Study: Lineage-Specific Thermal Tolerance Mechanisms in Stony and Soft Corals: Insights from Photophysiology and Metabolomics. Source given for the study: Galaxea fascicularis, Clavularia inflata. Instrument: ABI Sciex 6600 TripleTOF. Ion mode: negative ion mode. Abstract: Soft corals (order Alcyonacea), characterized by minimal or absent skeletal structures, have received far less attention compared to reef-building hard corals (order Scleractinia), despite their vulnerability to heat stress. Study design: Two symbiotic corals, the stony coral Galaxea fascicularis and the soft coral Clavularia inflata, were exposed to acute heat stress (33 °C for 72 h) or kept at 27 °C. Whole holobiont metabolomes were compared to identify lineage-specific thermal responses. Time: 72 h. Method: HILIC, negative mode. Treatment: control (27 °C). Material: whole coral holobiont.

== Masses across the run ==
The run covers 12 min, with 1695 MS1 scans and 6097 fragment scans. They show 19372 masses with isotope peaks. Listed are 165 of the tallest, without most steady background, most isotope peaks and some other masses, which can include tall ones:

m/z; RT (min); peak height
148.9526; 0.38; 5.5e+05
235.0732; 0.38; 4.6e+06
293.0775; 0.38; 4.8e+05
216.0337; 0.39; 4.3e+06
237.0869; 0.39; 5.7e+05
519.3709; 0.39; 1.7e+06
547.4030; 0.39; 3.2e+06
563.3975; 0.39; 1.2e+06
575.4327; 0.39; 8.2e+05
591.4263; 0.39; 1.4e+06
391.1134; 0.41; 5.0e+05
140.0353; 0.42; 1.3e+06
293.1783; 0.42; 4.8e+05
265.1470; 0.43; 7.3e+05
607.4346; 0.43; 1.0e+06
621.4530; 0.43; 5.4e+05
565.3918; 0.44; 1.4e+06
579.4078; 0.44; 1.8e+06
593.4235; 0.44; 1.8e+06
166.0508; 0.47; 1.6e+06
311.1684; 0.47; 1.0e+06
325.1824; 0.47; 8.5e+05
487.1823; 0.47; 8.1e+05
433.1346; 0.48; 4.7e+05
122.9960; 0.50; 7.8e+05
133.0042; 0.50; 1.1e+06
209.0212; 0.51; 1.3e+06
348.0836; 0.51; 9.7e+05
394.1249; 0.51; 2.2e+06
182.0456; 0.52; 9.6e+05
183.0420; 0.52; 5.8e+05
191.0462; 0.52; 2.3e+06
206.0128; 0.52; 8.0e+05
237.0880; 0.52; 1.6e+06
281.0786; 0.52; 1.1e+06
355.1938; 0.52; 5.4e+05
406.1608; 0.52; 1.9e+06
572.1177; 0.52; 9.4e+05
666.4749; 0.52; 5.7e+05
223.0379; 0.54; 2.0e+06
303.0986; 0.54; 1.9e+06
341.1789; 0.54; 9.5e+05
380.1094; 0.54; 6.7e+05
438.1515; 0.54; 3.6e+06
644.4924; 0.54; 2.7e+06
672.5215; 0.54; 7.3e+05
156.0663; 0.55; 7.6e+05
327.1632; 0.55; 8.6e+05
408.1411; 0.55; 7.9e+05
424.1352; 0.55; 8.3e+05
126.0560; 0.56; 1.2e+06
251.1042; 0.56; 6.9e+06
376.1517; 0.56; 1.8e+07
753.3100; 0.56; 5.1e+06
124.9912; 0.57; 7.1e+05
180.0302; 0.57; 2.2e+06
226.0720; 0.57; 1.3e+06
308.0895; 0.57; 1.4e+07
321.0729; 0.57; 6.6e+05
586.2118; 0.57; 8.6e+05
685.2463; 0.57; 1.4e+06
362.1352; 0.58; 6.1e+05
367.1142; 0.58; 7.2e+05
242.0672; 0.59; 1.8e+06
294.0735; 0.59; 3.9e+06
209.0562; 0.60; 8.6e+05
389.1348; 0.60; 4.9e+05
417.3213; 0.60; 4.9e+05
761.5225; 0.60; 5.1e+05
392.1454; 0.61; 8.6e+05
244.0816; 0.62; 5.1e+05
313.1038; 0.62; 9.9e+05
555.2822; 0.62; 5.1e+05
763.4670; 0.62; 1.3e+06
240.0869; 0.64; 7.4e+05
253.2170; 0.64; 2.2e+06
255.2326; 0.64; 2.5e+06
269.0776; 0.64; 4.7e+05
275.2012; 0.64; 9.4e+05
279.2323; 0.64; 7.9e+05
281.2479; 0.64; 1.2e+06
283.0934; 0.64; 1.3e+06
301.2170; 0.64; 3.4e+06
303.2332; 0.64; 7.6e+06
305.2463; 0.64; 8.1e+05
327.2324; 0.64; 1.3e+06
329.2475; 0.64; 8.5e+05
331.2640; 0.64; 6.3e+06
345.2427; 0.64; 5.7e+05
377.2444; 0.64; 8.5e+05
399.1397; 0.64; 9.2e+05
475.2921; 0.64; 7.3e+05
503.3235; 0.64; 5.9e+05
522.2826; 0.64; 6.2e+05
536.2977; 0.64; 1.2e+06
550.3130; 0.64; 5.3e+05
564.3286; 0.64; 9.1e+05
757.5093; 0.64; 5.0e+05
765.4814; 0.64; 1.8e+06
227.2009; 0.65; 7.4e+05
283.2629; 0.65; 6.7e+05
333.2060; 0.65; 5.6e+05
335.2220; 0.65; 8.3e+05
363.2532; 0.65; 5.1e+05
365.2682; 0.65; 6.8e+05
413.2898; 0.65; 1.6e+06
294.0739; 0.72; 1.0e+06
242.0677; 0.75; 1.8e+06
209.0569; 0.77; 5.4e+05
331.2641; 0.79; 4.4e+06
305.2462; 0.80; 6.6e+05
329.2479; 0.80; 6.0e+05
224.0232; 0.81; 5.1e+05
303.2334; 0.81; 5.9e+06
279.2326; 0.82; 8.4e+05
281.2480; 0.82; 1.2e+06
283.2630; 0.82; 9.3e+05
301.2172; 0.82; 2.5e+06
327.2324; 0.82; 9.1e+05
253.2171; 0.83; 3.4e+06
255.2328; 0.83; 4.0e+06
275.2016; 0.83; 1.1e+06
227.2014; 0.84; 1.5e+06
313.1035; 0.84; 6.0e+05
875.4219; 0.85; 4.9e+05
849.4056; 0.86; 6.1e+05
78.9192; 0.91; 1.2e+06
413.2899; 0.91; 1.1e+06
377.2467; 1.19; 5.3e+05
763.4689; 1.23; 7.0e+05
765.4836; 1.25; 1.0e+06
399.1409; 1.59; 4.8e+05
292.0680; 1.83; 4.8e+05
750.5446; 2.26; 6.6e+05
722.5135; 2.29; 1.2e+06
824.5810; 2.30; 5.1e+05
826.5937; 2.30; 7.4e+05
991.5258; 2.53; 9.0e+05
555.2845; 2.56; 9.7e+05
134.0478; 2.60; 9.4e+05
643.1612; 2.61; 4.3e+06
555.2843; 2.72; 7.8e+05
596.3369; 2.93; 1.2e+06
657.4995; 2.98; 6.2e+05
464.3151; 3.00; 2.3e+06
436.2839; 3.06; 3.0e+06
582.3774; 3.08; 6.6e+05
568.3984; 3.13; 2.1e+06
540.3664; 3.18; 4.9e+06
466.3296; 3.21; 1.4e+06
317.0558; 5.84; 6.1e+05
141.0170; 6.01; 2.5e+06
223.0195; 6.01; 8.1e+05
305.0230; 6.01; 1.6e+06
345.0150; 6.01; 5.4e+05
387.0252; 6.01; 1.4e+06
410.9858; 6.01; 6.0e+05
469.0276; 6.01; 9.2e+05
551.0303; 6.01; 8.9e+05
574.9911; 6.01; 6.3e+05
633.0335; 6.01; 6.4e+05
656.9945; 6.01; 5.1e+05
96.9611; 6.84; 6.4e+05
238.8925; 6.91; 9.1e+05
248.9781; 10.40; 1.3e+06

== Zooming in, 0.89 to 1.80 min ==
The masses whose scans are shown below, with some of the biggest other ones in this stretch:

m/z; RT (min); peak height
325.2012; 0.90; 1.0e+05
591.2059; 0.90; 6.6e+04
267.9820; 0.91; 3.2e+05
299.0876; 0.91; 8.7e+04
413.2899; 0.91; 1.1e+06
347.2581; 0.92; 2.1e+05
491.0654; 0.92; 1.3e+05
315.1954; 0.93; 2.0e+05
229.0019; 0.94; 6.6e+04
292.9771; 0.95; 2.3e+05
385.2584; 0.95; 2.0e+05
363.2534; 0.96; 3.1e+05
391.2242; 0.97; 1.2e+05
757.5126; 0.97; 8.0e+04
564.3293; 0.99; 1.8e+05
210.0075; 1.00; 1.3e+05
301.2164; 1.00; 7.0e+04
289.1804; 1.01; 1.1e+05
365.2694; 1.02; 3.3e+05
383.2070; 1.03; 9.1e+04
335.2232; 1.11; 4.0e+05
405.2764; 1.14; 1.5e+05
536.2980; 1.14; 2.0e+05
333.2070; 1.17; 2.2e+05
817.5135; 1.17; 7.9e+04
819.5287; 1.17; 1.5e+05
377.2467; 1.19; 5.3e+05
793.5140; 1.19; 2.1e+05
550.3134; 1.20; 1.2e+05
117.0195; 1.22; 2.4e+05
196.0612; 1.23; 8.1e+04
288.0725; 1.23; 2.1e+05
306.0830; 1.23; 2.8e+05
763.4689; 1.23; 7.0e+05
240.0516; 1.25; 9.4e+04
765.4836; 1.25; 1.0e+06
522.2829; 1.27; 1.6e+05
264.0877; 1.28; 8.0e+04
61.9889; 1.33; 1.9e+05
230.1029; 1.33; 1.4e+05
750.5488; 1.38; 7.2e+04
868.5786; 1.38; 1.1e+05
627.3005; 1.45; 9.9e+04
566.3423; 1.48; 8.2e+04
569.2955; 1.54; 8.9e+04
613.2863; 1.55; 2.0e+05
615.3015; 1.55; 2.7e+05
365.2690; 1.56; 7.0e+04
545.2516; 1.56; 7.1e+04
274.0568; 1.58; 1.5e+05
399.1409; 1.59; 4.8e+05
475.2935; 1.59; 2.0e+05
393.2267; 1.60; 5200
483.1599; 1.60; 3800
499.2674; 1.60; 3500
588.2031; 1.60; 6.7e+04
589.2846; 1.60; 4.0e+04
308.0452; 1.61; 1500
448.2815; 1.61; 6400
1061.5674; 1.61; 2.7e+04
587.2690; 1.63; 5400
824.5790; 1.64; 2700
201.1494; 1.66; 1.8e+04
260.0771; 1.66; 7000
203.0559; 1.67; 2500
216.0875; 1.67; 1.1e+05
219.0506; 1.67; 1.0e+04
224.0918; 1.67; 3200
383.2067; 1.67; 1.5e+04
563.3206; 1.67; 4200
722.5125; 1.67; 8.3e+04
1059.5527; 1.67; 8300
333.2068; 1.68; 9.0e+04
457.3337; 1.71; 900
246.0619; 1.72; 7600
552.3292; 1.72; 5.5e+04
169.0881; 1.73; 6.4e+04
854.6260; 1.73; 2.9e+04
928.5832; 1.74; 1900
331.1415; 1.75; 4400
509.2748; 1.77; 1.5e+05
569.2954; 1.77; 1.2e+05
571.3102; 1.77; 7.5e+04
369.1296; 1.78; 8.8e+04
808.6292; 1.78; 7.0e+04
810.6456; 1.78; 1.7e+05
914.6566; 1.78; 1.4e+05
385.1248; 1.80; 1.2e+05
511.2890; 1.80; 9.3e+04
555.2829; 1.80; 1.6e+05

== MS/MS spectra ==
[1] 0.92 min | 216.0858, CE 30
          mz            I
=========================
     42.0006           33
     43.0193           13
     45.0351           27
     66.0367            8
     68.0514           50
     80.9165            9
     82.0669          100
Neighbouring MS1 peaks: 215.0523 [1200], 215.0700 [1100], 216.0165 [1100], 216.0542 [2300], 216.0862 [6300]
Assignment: Likely formula C9H15NO5 ([M-H]-, ion C9H14NO5-). Class: Carboxylic acids and derivatives.
Annotated peaks:
  43.0193: C2H3O- (loss of C7H11NO4)
  45.0351: C2H5O- (loss of C7H9NO4)
  66.0367: C4H4N- (loss of C5H10O5)
  68.0514: C4H6N- (loss of C5H8O5)
  82.0669: C5H8N- (loss of C4H6O5)

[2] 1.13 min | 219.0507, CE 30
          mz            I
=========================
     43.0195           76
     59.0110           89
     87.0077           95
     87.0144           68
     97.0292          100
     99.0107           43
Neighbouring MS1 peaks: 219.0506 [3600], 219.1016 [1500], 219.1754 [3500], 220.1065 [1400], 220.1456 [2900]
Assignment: Tentative composition C8H11O7-. The spectrum may be mixed.
Possible structures for C8H12O7 [M-H]- (probability):
  [2-(1,2-dihydroxyethyl)-4-hydroxy-5-oxooxolan-3-yl] acetate, CC(=O)OC1C(O)C(=O)OC1C(O)CO 0.20
  CC(=O)C(=O)OC(C=O)C(O)C(O)CO 0.05
  COC(=O)C1OC(O)C(O)C(O)C1C=O 0.04
  other 0.71
Annotated peaks:
  43.0195: C2H3O- (loss of C6H8O6)
  87.0077: C3H3O3- (loss of C5H8O4)
  97.0292: C5H5O2- (loss of C3H6O5)

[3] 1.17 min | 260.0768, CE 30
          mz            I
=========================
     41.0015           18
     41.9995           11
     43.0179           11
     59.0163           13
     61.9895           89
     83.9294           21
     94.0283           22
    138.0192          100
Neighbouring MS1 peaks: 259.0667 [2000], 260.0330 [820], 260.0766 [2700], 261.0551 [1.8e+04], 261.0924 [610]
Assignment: Tentative composition C10H14NO7-.
Annotated peaks:
  41.0015: C2HO-
  41.9995: CNO-
  43.0179: C2H3O-
  94.0283: C5H4NO- (loss of C5H10O6)
  138.0192: C6H4NO3- (loss of C4H10O4)

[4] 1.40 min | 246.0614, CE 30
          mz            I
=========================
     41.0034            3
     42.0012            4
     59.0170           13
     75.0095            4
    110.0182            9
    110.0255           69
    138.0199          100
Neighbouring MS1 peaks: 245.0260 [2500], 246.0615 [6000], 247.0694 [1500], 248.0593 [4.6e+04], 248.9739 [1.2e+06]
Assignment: Tentative composition C9H12NO7-.
Annotated peaks:
  110.0255: C5H4NO2- (loss of C4H8O5)
  138.0199: C6H4NO3- (loss of C3H8O4)

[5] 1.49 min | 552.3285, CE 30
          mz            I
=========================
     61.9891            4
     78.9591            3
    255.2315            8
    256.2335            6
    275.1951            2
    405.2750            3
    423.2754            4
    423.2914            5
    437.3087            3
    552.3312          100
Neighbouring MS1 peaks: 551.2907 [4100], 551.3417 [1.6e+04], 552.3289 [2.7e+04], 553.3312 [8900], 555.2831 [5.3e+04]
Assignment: Mass differences fit C5H7NO3 to 423.2914. Candidate ion formulas, none certain: C26H51NO9P-, score 0.71. Assuming C26H51NO9P-: assigned ions: 423.2754 C24H39O6-, 405.2750 C21H42O5P-, 255.2315 C16H31O2-, 78.9591 O3P-. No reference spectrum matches.

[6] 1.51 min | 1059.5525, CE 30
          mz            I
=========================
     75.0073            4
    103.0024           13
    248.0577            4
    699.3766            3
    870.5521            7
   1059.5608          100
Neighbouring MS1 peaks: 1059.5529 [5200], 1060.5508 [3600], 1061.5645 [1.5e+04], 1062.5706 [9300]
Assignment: Low-mass fragments fit 103.0024 C3H3O4-, 75.0073 C2H3O3-. No confident formula. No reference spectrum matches.

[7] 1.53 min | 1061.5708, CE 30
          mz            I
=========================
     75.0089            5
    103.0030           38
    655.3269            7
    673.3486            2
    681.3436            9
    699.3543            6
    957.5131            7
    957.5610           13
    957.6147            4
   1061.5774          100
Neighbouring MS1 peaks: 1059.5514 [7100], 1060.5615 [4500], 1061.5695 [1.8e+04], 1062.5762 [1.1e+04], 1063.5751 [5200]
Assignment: Low-mass fragments fit 103.0030 C3H3O4-, 75.0089 C2H3O3-. No confident formula. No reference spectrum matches.

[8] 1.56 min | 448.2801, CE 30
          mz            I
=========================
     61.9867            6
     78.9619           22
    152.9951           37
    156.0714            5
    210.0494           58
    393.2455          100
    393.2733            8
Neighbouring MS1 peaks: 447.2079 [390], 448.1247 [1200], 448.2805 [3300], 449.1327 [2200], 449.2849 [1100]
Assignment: Candidate ion formulas, none certain: C22H43NO6P-, score 0.62; C24H38N3O5-, score 0.23. The first would be C22H44NO6P as [M-H]-. Assuming C22H43NO6P-: assigned product ions: 393.2733 C20H42O5P-, 152.9951 C3H6O5P-. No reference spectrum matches.

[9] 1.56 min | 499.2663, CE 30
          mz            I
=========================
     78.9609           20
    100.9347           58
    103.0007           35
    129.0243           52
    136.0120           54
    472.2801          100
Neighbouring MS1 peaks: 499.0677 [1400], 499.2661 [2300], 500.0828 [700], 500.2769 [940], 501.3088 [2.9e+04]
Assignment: Tentative composition C22H44O10P-. This ion alone may not settle the call. Much of the strong signal is not assigned to this ion. The spectrum may be mixed.

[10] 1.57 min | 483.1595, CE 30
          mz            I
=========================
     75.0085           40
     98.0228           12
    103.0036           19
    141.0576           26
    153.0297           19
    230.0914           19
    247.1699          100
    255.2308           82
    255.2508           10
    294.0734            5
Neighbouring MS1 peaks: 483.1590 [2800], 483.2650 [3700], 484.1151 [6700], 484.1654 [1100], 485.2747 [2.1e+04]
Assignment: Low-mass fragments fit 103.0036 C3H3O4-, 75.0085 C2H3O3-. No confident formula. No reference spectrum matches. The spectrum may be mixed.

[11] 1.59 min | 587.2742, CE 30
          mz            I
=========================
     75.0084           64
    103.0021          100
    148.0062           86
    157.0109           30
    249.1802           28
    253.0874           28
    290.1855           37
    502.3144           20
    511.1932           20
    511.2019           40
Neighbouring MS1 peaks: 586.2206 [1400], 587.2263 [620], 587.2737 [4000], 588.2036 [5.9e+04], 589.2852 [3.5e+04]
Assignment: Low-mass fragments fit 103.0021 C3H3O4-, 75.0084 C2H3O3-. No confident formula. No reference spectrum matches.

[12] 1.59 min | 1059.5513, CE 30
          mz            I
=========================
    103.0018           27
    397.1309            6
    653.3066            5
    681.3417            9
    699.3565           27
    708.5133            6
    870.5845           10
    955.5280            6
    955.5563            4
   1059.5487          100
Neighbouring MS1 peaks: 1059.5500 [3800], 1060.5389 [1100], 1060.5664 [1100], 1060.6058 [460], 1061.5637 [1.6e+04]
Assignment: Low-mass fragments fit 103.0018 C3H3O4-. No confident formula. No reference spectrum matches.

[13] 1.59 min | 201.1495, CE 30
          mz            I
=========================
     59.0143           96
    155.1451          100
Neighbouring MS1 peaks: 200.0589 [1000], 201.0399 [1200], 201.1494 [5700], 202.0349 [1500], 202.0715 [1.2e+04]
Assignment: Composition C11H21O3-; not identified further.
Annotated peaks:
  59.0143: C2H3O2- (loss of C9H18O)
  155.1451: C10H19O- (loss of CH2O2)

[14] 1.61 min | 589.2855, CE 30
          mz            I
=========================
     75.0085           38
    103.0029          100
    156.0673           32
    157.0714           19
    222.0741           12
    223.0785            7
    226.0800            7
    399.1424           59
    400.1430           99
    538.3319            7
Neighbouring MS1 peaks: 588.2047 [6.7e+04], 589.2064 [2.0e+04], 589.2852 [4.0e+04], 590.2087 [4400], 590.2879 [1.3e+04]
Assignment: Low-mass fragments fit 103.0029 C3H3O4-, 75.0085 C2H3O3-. No confident formula. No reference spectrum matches.

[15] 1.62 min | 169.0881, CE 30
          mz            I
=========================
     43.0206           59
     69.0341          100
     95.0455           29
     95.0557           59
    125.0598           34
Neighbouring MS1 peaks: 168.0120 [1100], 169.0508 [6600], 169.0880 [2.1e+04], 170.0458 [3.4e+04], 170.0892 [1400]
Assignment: Tentative composition C9H13O3-.
Annotated peaks:
  43.0206: C2H3O- (loss of C7H10O2)
  69.0341: C4H5O- (loss of C5H8O2)
  125.0598: C7H9O2- (loss of C2H4O)

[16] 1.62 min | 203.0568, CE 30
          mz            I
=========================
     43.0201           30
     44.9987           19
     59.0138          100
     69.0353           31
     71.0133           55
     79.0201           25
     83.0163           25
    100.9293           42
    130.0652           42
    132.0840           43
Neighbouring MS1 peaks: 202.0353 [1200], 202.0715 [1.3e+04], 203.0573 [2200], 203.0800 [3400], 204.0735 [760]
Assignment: Low-mass fragments fit 71.0133 C3H3O2-, 59.0138 C2H3O2-, 43.0201 C2H3O-. No confident formula. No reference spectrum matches. The spectrum may be mixed.

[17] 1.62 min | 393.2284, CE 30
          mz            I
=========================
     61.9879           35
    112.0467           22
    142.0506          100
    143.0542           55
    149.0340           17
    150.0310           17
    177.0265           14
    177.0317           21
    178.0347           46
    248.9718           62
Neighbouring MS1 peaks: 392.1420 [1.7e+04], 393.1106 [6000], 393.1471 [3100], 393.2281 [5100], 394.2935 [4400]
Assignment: Tentative composition C22H33O6-. This ion alone may not settle the call. Much of the strong signal is not assigned to this ion. The spectrum may be mixed.

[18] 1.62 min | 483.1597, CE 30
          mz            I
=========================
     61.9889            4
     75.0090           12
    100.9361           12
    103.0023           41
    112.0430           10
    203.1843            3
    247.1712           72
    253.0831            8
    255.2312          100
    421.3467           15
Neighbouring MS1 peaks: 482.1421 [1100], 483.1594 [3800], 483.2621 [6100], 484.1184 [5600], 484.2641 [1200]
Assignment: Low-mass fragments fit 103.0023 C3H3O4-, 75.0090 C2H3O3-. No confident formula. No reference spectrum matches. The spectrum may be mixed.

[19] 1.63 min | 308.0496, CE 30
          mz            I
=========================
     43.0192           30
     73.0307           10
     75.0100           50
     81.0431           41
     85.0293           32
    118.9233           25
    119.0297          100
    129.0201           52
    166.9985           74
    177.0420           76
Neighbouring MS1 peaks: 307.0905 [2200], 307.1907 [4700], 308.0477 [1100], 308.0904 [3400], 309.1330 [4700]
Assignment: Low-mass fragments fit 75.0100 C2H3O3-, 73.0307 C3H5O2-, 43.0192 C2H3O-. No confident formula. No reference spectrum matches. The spectrum may be mixed.

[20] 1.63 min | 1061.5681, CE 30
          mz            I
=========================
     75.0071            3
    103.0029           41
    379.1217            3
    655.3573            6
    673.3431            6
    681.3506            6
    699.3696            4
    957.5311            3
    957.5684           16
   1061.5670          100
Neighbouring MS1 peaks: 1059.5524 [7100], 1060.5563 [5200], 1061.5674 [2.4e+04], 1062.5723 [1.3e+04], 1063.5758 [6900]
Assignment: Low-mass fragments fit 103.0029 C3H3O4-, 75.0071 C2H3O3-. No confident formula. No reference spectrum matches.

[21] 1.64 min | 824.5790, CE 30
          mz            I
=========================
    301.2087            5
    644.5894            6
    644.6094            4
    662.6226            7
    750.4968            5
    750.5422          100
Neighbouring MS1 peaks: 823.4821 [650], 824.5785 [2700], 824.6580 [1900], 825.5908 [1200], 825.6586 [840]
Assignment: Composition C46H83NO9P-; not identified further. Class: Glycerophospholipids.
Annotated peaks:
  750.5422: C43H77NO7P- (loss of C3H6O2)

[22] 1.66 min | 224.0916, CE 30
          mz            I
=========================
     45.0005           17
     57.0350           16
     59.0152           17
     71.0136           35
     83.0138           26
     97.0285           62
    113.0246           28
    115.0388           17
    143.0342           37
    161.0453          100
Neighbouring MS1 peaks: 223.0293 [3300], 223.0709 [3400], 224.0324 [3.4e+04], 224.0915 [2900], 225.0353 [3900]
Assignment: Tentative composition C11H14NO4-. The spectrum may be mixed.
Annotated peaks:
  57.0350: C3H5O- (loss of C8H9NO3)
  59.0152: C2H3O2- (loss of C9H11NO2)
  71.0136: C3H3O2- (loss of C8H11NO2)
  83.0138: C4H3O2- (loss of C7H11NO2)
  97.0285: C5H5O2- (loss of C6H9NO2)
  113.0246: C5H5O3- (loss of C6H9NO)
  115.0388: C5H7O3- (loss of C6H7NO)
  143.0342: C6H7O4- (loss of C5H7N)

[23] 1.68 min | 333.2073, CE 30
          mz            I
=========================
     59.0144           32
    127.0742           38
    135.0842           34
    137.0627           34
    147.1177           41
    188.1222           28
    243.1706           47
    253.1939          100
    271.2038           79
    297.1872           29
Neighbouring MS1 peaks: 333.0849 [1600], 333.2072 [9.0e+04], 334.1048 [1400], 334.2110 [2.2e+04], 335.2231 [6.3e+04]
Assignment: Tentative composition C20H29O4-.
Annotated peaks:
  59.0144: C2H3O2-
  147.1177: C11H15- (loss of C9H14O4)
  253.1939: C19H25- (loss of CH4O4)
  271.2038: C19H27O- (loss of CH2O3)
  297.1872: C20H25O2- (loss of 2 H2O)

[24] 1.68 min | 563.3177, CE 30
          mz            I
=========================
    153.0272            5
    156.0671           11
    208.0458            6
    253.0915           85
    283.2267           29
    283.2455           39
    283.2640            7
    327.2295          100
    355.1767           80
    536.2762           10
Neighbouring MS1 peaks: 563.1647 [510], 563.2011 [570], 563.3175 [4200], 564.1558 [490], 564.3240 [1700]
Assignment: Tentative composition C31H47O9-. This scan alone may not settle the call.
Annotated peaks:
  253.0915: C9H17O8-
  283.2267: C17H31O3-
  283.2455: C21H31-
  283.2640: C18H35O2-
  327.2295: C22H31O2-
  355.1767: C18H27O7-

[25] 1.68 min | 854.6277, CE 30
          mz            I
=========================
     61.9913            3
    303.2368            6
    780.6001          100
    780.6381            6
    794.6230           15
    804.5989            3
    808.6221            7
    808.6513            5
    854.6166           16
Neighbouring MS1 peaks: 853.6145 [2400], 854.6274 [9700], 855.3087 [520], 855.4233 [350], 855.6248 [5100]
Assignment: Composition C48H89NO9P-; not identified further.

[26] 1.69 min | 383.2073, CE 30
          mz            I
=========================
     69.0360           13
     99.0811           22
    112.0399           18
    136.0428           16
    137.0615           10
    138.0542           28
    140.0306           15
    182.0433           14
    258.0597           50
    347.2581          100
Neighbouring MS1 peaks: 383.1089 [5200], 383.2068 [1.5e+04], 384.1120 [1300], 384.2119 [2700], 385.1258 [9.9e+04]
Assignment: No confident formula. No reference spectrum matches.

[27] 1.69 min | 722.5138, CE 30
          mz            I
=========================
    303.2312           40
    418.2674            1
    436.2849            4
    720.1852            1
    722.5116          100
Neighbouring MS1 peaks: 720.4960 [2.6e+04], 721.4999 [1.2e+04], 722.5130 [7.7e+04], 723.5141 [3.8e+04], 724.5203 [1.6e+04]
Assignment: Likely formula C41H74NO7P ([M-H]-, ion C41H73NO7P-). Class: Glycerophospholipids.
Annotated peaks:
  303.2312: C20H31O2-
  436.2849: C21H43NO6P-
  722.5116: C41H73NO7P- (precursor)

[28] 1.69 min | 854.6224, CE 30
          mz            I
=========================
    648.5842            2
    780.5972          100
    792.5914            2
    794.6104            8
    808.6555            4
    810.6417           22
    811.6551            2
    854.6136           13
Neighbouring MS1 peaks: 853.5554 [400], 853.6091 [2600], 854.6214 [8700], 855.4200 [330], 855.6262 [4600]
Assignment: Composition C48H89NO9P-; not identified further.

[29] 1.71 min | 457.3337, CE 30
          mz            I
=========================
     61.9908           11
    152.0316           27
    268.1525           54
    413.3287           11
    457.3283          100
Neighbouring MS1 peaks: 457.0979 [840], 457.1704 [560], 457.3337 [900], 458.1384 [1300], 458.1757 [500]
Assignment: Tentative composition C29H45O4-. This scan alone may not settle the call. Much of the strong signal is not assigned to this ion. The spectrum may be mixed.

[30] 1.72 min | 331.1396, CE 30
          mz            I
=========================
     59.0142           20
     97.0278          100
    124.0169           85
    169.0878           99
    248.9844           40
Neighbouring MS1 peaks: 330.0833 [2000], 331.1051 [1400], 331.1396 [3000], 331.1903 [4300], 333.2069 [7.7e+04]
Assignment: Tentative composition C15H23O8-. This scan alone may not settle the call. The spectrum may be mixed.
Annotated peaks:
  59.0142: C2H3O2-
  97.0278: C5H5O2-
  169.0878: C9H13O3- (loss of C6H10O5)

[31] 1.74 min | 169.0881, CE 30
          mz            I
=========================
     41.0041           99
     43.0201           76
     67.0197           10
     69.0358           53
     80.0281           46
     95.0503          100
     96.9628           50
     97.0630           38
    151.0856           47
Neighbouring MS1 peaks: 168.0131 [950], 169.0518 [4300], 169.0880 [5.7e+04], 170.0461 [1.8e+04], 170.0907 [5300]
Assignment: Composition C9H13O3-; not identified further.
Annotated peaks:
  41.0041: C2HO- (loss of C7H12O2)
  43.0201: C2H3O- (loss of C7H10O2)
  67.0197: C4H3O- (loss of C5H10O2)
  69.0358: C4H5O- (loss of C5H8O2)
  95.0503: C6H7O- (loss of C3H6O2)

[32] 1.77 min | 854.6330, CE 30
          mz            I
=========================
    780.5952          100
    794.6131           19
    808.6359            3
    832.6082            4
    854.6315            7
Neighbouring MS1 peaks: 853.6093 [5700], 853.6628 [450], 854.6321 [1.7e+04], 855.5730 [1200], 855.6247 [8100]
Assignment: Composition C48H89NO9P-; not identified further.

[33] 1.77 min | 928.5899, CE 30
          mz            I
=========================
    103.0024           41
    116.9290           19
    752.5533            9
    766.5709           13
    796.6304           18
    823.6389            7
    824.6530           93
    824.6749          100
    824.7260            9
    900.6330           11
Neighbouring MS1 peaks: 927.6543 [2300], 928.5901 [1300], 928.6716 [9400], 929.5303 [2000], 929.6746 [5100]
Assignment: Tentative composition C47H86F3NO11P-. This ion alone may not settle the call. The spectrum may be mixed.

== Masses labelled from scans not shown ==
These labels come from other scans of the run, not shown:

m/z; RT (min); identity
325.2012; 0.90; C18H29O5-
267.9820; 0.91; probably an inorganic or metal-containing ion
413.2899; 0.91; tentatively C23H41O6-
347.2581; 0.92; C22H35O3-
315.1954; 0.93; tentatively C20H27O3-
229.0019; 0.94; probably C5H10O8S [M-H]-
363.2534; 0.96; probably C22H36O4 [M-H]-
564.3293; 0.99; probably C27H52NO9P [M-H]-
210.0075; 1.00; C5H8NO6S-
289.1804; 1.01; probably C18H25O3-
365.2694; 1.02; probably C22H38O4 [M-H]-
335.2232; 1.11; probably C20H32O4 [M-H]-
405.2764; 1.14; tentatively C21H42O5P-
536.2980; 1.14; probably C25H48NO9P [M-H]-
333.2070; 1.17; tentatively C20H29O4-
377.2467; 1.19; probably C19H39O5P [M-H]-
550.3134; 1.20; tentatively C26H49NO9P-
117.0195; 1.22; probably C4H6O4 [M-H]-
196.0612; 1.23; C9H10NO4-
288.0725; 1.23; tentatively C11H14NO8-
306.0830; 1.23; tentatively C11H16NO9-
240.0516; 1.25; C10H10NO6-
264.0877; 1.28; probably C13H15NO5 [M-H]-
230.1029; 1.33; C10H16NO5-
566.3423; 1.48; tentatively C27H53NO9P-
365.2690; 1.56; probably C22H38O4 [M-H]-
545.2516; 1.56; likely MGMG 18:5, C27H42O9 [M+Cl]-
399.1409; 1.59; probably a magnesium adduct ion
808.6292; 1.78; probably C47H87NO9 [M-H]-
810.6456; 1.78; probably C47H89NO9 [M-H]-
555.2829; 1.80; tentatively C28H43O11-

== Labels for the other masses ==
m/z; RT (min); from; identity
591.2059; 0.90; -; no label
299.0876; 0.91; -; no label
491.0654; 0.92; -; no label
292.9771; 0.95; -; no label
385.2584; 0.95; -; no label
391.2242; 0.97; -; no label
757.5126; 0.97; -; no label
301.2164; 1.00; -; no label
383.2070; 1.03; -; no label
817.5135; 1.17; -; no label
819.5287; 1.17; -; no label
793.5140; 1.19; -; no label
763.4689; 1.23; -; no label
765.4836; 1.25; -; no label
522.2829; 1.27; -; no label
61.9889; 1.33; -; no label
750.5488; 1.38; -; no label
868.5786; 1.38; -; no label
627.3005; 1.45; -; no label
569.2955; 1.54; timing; probably [M+CH3COO]- of the molecule that gives 545.2516 (likely MGMG 18:5)
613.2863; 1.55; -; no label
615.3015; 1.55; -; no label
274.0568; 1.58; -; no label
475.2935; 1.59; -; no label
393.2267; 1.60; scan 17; tentatively C22H33O6- (the spectrum may be mixed)
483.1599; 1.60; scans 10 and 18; no label
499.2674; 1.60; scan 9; tentatively C22H44O10P- (the spectrum may be mixed)
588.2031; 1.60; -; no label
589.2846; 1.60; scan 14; no label
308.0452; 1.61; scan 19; no label
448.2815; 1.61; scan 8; no label
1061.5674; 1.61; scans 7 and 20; no label
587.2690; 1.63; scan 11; no label
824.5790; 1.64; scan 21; C46H83NO9P-
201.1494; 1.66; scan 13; C11H21O3-
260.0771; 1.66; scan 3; tentatively C10H14NO7-
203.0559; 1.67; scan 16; no label
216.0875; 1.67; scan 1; probably C9H15NO5 [M-H]-
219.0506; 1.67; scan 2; tentatively C8H11O7- (the spectrum may be mixed)
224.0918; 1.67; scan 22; tentatively C11H14NO4- (the spectrum may be mixed)
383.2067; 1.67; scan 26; no label
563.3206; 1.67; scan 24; tentatively C31H47O9-
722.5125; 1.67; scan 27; probably C41H74NO7P [M-H]-
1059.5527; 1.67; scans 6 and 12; no label
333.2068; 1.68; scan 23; tentatively C20H29O4-
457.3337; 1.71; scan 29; tentatively C29H45O4- (the spectrum may be mixed)
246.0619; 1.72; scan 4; tentatively C9H12NO7-
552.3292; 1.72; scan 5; no label
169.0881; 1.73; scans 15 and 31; tentatively C9H13O3-
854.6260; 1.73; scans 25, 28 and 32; probably C48H89NO9P-
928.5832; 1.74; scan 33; tentatively C47H86F3NO11P- (the spectrum may be mixed)
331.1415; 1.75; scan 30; tentatively C15H23O8- (the spectrum may be mixed)
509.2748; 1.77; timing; probably [M-H]- of the molecule that gives 555.2829 (tentatively C27H42O9)
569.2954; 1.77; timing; probably [M+CH3COO]- of the molecule that gives 555.2829 (tentatively C27H42O9)
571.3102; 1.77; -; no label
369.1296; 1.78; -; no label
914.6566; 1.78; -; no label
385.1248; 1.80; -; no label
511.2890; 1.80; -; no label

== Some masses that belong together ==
- At 1.56 min, 2 masses probably come from one molecule, likely MGMG 18:5 (C27H42O9): 545.2516 [M+Cl]- and 569.2955 [M+CH3COO]-.
- At 1.80 min, 3 masses probably come from one molecule, C27H42O9: 555.2829 [M+HCOO]-, 509.2748 [M-H]- and 569.2954 [M+CH3COO]-.